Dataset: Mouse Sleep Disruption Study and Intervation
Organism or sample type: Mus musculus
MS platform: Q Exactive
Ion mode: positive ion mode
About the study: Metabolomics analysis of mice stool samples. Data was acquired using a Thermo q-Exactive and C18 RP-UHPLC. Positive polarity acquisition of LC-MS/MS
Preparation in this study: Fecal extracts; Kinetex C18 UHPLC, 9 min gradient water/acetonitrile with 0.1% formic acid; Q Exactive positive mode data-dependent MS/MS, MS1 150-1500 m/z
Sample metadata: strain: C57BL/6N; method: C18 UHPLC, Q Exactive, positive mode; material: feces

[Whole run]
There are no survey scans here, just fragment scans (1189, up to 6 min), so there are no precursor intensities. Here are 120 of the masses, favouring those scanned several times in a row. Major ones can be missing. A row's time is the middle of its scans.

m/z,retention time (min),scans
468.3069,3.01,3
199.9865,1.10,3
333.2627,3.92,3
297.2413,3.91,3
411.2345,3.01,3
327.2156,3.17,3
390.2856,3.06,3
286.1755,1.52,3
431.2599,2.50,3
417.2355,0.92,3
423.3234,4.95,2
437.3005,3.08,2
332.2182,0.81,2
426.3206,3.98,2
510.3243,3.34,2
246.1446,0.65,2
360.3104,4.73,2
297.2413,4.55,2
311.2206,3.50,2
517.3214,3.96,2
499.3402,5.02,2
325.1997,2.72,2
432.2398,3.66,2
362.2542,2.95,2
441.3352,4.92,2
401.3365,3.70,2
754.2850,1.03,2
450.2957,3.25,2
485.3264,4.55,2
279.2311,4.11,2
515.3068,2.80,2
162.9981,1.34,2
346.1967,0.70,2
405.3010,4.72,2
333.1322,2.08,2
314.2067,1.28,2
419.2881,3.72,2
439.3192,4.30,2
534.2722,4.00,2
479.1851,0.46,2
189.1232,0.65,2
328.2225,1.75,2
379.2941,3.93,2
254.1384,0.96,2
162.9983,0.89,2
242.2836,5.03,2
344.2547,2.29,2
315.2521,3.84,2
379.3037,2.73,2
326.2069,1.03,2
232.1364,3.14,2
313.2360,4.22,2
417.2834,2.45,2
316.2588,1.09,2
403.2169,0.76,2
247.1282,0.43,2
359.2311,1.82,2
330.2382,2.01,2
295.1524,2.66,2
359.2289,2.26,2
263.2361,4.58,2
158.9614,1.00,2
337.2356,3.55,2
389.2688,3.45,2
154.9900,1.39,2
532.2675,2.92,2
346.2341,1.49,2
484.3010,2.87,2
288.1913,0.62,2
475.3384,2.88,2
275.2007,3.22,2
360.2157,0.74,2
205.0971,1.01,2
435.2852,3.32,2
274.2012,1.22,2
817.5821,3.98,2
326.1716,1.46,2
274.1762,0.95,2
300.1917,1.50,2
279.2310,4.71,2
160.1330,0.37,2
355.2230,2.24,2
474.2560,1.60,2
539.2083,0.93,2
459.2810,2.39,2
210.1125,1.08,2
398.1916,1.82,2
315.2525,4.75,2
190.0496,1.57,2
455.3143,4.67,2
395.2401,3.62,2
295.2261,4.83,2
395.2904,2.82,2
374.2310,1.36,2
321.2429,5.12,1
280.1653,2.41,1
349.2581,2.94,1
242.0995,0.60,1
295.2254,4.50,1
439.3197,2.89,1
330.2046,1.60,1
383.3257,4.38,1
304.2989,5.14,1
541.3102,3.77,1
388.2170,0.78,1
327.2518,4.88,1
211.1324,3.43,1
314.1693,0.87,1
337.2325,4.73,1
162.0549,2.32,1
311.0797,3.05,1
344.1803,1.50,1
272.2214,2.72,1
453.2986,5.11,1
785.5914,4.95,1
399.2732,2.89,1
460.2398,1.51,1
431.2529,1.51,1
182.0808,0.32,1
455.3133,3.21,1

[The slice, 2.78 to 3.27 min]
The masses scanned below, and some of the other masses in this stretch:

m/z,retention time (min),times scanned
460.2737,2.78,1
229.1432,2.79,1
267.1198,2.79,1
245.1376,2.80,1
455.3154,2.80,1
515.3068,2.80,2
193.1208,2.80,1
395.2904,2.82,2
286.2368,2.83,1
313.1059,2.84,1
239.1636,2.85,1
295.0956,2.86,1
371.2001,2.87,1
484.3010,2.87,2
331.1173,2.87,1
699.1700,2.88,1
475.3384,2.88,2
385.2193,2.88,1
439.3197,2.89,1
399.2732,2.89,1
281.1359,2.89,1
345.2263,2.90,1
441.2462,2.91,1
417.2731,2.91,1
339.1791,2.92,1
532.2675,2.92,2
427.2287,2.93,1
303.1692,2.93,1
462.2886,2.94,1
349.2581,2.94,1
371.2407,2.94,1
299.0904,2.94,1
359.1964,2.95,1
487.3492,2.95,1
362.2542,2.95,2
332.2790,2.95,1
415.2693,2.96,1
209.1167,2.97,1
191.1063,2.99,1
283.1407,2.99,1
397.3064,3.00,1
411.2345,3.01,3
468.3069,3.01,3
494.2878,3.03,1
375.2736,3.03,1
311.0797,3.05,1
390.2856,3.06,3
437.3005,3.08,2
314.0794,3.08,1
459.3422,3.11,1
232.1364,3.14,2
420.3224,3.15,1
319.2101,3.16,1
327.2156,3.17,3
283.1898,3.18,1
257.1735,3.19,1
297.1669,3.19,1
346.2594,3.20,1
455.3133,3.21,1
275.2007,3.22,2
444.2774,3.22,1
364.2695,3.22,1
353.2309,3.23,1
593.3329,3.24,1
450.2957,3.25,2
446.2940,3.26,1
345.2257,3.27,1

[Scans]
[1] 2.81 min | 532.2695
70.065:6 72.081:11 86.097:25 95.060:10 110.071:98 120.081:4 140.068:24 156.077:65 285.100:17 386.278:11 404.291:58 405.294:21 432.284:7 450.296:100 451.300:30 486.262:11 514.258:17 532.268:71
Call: Neutral losses: H2O to 514.258. Fragments with one fitting formula: 95.060 C5H7N2+, 86.097 C5H12N+, 72.081 C4H10N+, 70.065 C4H8N+. Often a marker: 86.097 (leucine or isoleucine immonium); isomers are possible.

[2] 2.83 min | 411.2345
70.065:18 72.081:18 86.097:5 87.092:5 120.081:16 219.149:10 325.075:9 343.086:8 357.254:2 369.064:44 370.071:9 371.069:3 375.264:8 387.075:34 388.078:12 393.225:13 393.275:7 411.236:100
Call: Neutral losses: H2O to 393.225. Fragments with one fitting formula: 120.081 C8H10N+, 87.092 C4H11N2+, 86.097 C5H12N+, 72.081 C4H10N+, 70.065 C4H8N+. Often a marker: 120.081 (phenylalanine immonium), 70.065 (proline immonium); isomers are possible.

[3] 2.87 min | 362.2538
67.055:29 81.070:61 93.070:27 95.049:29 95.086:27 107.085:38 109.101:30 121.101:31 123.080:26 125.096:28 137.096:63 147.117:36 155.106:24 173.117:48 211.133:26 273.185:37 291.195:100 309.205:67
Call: Ion C18H36NO6+, likely [M+NH4]+ of C18H32O6; structure open. Estimated probability 0.99.
Structure candidates for C18H32O6 [M+NH4]+, most likely first:
delta14-10-PhytoF, CCC(O)C=CC1OC(C(O)CCCCCCCC(=O)O)CC1O 0.13
delta14-9-PhytoF, CCC(O)C=CC(O)C1CC(O)C(CCCCCCCC(=O)O)O1 0.09
delta10-13-PhytoF, CCC1OC(C(O)C=CC(O)CCCCCCCC(=O)O)CC1O 0.04
FA 18:2+4O, CCC(O)C1CC(O)C(C=CC(O)CCCCCCCC(=O)O)O1 0.04
something else 0.70

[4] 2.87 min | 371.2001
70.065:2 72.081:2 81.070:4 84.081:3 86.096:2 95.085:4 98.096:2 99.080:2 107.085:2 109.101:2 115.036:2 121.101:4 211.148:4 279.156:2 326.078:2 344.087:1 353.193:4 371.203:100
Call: Fragments with one fitting formula: 121.101 C9H13+, 95.085 C7H11+, 84.081 C5H10N+, 81.070 C6H9+, 70.065 C4H8N+. Often a marker: 84.081 (lysine or pipecolate immonium), 70.065 (proline immonium); isomers are possible.

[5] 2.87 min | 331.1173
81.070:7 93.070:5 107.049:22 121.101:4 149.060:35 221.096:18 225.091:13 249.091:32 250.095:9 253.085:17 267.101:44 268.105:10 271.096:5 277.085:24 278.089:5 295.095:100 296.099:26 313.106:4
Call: Neutral losses: 2 H2O to 295.095, 3 H2O to 277.085, CH2O2 + H2O to 267.101. Ion C18H19O6+, likely [M+H]+ of C18H18O6; structure open. Estimated probability 0.88.
Structure candidates for C18H18O6 [M+H]+, most likely first:
O=C(O)CCc1ccc(O)c(-c2cc(CCC(=O)O)ccc2O)c1 0.26
O=C(O)CCc1ccc(Oc2cc(CCC(=O)O)ccc2O)cc1 0.08
something else 0.66

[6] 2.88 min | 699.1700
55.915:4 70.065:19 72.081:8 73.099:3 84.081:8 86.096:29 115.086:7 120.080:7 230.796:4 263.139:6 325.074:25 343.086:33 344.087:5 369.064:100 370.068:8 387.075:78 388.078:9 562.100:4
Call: Fragments with one fitting formula: 115.086 C5H11N2O+, 86.096 C5H12N+, 84.081 C5H10N+, 72.081 C4H10N+, 70.065 C4H8N+. Often a marker: 86.096 (leucine or isoleucine immonium), 70.065 (proline immonium); isomers are possible. Tentative formulas, best first: C29H35N2O16S+ 0.16.

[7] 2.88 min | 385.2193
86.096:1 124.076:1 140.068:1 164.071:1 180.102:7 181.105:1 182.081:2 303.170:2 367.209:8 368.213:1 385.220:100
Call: Neutral losses: H2O to 367.209. Ion formula C18H34NaO7+; adduct and structure open. This ion alone may not settle the call.

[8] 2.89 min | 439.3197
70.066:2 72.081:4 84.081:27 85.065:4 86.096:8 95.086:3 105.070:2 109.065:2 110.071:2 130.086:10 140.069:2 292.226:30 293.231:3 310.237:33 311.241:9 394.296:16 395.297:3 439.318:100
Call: Fragments with one fitting formula: 110.071 C5H8N3+, 95.086 C7H11+, 86.096 C5H12N+, 84.081 C5H10N+, 72.081 C4H10N+. Often a marker: 86.096 (leucine or isoleucine immonium), 84.081 (lysine or pipecolate immonium); isomers are possible.

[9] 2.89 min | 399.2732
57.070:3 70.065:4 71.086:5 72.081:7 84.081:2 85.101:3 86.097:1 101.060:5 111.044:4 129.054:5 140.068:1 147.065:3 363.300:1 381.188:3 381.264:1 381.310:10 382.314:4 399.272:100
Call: Neutral losses: H2O to 381.264. Fragments with one fitting formula: 85.101 C6H13+, 72.081 C4H10N+, 71.086 C5H11+, 70.065 C4H8N+, 57.070 C4H9+. Often a marker: 70.065 (proline immonium); isomers are possible.

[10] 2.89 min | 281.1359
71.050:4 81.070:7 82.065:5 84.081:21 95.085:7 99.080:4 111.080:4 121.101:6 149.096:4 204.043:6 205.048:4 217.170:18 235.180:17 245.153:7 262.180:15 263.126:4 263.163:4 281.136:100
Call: Neutral losses: H2O to 263.126. Fragments with one fitting formula: 121.101 C9H13+, 95.085 C7H11+, 84.081 C5H10N+, 82.065 C5H8N+, 81.070 C6H9+. Often a marker: 84.081 (lysine or pipecolate immonium); isomers are possible.

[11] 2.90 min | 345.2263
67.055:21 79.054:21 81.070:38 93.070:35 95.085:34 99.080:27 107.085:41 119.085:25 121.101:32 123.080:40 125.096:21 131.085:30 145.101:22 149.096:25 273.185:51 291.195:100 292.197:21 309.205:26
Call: Elutes with scan 3, and together they fit one molecule, C18H32O6, as [M+NH4]+ there and [M+H]+ here. So this ion is probably C18H33O6+.

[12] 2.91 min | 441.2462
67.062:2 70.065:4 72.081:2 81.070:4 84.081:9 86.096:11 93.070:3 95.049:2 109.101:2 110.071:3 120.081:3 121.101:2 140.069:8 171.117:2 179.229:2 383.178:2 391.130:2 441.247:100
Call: Tentative composition C24H33N4O4+. This scan alone may not settle the call. Estimated probability 0.62.

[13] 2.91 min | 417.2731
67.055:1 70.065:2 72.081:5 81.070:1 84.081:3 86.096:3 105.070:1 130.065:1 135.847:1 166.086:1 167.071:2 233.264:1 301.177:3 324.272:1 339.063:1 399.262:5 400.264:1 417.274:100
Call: Neutral losses: H2O to 399.262. Fragments with one fitting formula: 105.070 C8H9+, 86.096 C5H12N+, 84.081 C5H10N+, 72.081 C4H10N+, 70.065 C4H8N+. Often a marker: 86.096 (leucine or isoleucine immonium), 84.081 (lysine or pipecolate immonium), 70.065 (proline immonium); isomers are possible. Tentative formulas, best first: C22H38N2NaO4+ 0.09.

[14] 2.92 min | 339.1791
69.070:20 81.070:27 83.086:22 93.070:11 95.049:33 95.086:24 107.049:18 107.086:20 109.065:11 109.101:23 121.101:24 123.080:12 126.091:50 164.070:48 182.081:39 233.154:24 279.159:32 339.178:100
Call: Neutral losses: C2H4O2 to 279.159. Fragments with one fitting formula: 121.101 C9H13+, 109.101 C8H13+, 95.086 C7H11+, 83.086 C6H11+, 81.070 C6H9+.

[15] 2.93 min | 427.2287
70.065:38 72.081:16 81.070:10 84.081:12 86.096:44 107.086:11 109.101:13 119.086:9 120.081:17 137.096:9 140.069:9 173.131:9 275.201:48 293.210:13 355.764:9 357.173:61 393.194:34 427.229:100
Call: Fragments with one fitting formula: 120.081 C8H10N+, 109.101 C8H13+, 86.096 C5H12N+, 72.081 C4H10N+, 70.065 C4H8N+. Often a marker: 120.081 (phenylalanine immonium), 86.096 (leucine or isoleucine immonium), 70.065 (proline immonium); isomers are possible.

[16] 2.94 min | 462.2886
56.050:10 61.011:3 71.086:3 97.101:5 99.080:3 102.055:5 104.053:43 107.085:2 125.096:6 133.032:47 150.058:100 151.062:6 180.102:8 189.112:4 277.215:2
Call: Tentative composition C23H44NO6S+. Estimated probability 0.72.

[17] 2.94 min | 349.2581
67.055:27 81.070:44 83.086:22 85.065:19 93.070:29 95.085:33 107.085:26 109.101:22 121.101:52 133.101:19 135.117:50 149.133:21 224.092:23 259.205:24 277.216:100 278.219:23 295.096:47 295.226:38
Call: Peaks explained: 277.216 C18H29O2+, 121.101 C9H13+. Ion C18H37O6+, likely [M+H]+ of C18H36O6; structure open. Estimated probability 0.97. Class: Fatty Acyls.
Structure candidates for C18H36O6 [M+H]+, most likely first:
9,10,12,13-Tetrahydroxyoctadecanoic acid, CCCCCC(O)C(O)CC(O)C(O)CCCCCCCC(=O)O 0.19
O=C(O)CCCCCCCC(O)CCC(O)C(O)CCCCCO (in silico) 0.05
something else 0.76

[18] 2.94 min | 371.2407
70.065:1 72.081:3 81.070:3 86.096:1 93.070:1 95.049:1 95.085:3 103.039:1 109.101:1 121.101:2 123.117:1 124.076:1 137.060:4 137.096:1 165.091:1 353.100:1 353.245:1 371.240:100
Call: Appears at about the same time as scan 17, and the two masses fit one molecule, C18H36O6, as [M+H]+ there and [M+Na]+ here. Going by this scan only: Fragments with one fitting formula: 121.101 C9H13+, 109.101 C8H13+, 95.085 C7H11+, 81.070 C6H9+, 72.081 C4H10N+.

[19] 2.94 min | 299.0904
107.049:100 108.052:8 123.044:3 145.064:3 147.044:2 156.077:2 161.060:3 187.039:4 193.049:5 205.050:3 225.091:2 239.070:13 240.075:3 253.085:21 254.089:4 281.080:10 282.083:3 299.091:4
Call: Ion formula C17H15O5+; adduct and structure open. Estimated probability 1.00.

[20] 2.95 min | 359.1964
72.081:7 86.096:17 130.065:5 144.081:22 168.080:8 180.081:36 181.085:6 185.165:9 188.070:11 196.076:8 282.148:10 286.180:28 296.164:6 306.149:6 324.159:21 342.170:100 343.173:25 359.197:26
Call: Assigned ions: 342.170 C20H24NO4+, 286.180 C18H24NO2+, 180.081 C13H10N+, 144.081 C10H10N+. Ion C20H27N2O4+, likely [M+H]+ of C20H26N2O4; structure open. Estimated probability 0.80.
Structure candidates for C20H26N2O4 [M+H]+, most likely first:
O=C(O)CCCCCCCC1NC(C(=O)O)Cc2c1[nH]c1ccccc21 (in silico) 0.17
something else 0.83

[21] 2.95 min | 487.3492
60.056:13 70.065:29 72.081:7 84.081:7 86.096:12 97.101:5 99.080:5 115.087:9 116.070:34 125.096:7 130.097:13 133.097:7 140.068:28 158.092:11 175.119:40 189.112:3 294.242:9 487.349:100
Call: Tentative composition C27H48N2NaO4+. This ion alone may not settle the call. Estimated probability 0.68.

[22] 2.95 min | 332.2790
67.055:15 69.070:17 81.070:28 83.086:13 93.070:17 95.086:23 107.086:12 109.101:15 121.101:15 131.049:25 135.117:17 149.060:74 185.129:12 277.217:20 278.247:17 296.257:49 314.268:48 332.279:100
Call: Neutral losses: H2O to 314.268, 2 H2O to 296.257, 3 H2O to 278.247. Tentative composition C18H38NO4+. Estimated probability 0.80.

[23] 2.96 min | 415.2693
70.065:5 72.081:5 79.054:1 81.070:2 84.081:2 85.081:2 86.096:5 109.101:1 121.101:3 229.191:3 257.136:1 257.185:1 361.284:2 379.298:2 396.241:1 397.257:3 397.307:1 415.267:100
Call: Fragments with one fitting formula: 121.101 C9H13+, 86.096 C5H12N+, 84.081 C5H10N+, 72.081 C4H10N+, 70.065 C4H8N+. Often a marker: 86.096 (leucine or isoleucine immonium), 84.081 (lysine or pipecolate immonium), 70.065 (proline immonium); isomers are possible. Tentative formulas, best first: C23H35N4O3+ 0.36.

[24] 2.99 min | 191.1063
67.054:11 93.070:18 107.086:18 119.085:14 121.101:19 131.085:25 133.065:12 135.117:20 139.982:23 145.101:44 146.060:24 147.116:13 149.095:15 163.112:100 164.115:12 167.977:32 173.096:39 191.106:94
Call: Ion formula C12H15O2+; adduct and structure open. Estimated probability 1.00.

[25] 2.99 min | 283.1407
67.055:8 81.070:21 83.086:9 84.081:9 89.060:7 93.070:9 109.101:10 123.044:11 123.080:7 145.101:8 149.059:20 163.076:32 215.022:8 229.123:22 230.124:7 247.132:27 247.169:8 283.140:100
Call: Tentative composition C12H19N4O4+. The call may need more than this one scan. Estimated probability 0.56.

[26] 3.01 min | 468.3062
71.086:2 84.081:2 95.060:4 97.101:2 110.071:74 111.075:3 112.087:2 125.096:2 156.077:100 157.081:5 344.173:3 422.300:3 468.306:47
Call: Ion formula C24H42N3O6+; adduct and structure open. Estimated probability 1.00. Class: Carboxylic acids and derivatives.

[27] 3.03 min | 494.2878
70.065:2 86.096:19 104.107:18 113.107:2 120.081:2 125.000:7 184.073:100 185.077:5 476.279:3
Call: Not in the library, but it fragments like PC 16:0 offset by -16.0313 = -CH4. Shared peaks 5, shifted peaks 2. Ion C23H45NO8P+, neutral C23H44NO8P. The scaffold is a hypothesis.

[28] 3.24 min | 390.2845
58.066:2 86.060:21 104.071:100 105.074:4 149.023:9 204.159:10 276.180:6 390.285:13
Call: Tentative formulas, best first: C20H40NO6+ 0.83. If C20H40NO6+: assigned product ions: 276.180 C13H26NO5+, 204.159 C10H22NO3+, 149.023 C8H5O3+, 104.071 C4H10NO2+, 86.060 C4H8NO+.

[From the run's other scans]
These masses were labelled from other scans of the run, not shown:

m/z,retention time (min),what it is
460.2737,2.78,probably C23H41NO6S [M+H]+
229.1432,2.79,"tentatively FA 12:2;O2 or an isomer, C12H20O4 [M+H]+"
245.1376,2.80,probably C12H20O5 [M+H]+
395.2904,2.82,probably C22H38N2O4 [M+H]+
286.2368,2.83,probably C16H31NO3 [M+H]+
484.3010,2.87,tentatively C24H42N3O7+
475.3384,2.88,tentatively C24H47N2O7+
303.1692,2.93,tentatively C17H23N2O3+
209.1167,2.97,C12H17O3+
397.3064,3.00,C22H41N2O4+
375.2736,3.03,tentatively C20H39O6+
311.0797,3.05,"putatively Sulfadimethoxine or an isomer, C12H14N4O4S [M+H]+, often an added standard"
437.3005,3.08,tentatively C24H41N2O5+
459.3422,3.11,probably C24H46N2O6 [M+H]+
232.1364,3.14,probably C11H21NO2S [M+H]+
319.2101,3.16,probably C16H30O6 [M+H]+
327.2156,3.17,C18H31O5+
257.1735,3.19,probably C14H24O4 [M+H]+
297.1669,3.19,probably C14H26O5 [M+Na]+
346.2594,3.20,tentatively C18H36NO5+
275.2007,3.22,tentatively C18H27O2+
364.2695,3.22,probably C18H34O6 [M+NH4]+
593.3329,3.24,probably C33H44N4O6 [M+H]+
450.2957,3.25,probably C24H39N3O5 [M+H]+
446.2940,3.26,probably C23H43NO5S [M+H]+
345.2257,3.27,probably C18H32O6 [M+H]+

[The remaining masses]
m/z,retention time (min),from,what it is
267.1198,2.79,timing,probably [M+Na]+ of the molecule that gives 245.1376 (C12H20O5)
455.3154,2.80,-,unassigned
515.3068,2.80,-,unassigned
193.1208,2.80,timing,probably [M+H-2H2O]+ of the molecule that gives 229.1432 (tentatively FA 12:2;O2 or an isomer)
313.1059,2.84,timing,probably [M+H-H2O]+ of the molecule that gives 331.1173 (C18H18O6)
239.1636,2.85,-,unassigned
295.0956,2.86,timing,probably [M+H-2H2O]+ of the molecule that gives 331.1173 (C18H18O6)
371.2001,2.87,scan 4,unassigned
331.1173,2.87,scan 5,probably C18H18O6 [M+H]+
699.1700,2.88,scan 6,unassigned
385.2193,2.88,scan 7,probably C18H34NaO7+
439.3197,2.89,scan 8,unassigned
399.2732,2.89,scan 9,unassigned
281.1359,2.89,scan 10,unassigned
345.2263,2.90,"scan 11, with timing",probably [M+H]+ of the molecule that gives 362.2542 (C18H32O6)
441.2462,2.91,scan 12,tentatively C24H33N4O4+
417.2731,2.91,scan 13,unassigned
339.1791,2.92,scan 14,unassigned
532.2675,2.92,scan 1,unassigned
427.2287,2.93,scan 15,unassigned
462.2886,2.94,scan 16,tentatively C23H44NO6S+
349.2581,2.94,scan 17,probably C18H36O6 [M+H]+
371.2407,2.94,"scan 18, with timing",probably [M+Na]+ of the molecule that gives 349.2581 (C18H36O6)
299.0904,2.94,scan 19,C17H15O5+
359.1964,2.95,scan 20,probably C20H26N2O4 [M+H]+
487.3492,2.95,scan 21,tentatively C27H48N2NaO4+
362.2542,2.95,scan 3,probably C18H32O6 [M+NH4]+
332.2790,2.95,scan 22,tentatively C18H38NO4+
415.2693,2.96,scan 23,unassigned
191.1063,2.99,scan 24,C12H15O2+
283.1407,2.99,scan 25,tentatively C12H19N4O4+
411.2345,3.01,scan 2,unassigned
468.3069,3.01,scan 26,C24H42N3O6+
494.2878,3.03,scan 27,C23H45NO8P+
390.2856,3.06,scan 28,unassigned
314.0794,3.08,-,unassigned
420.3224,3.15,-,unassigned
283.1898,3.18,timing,probably [M+H-2H2O]+ of the molecule that gives 319.2101 (C16H30O6)
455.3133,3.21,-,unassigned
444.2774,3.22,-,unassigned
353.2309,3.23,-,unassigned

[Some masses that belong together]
- At 2.79 min, 2 masses probably come from one molecule, tentatively FA 12:2;O2 or an isomer (C12H20O4): 229.1432 [M+H]+ and 193.1208 [M+H-2H2O]+.
- At 2.80 min, 2 masses probably come from one molecule, C12H20O5: 245.1376 [M+H]+ and 267.1198 [M+Na]+.
- At 2.87 min, 3 masses probably come from one molecule, C18H18O6: 331.1173 [M+H]+, 313.1059 [M+H-H2O]+ and 295.0956 [M+H-2H2O]+.
- At 2.94 min, 2 masses probably come from one molecule, C18H36O6: 349.2581 [M+H]+ and 371.2407 [M+Na]+.
- At 2.95 min, 2 masses probably come from one molecule, C18H32O6: 362.2542 [M+NH4]+ and 345.2263 [M+H]+.
- At 3.16 min, 2 masses probably come from one molecule, C16H30O6: 319.2101 [M+H]+ and 283.1898 [M+H-2H2O]+.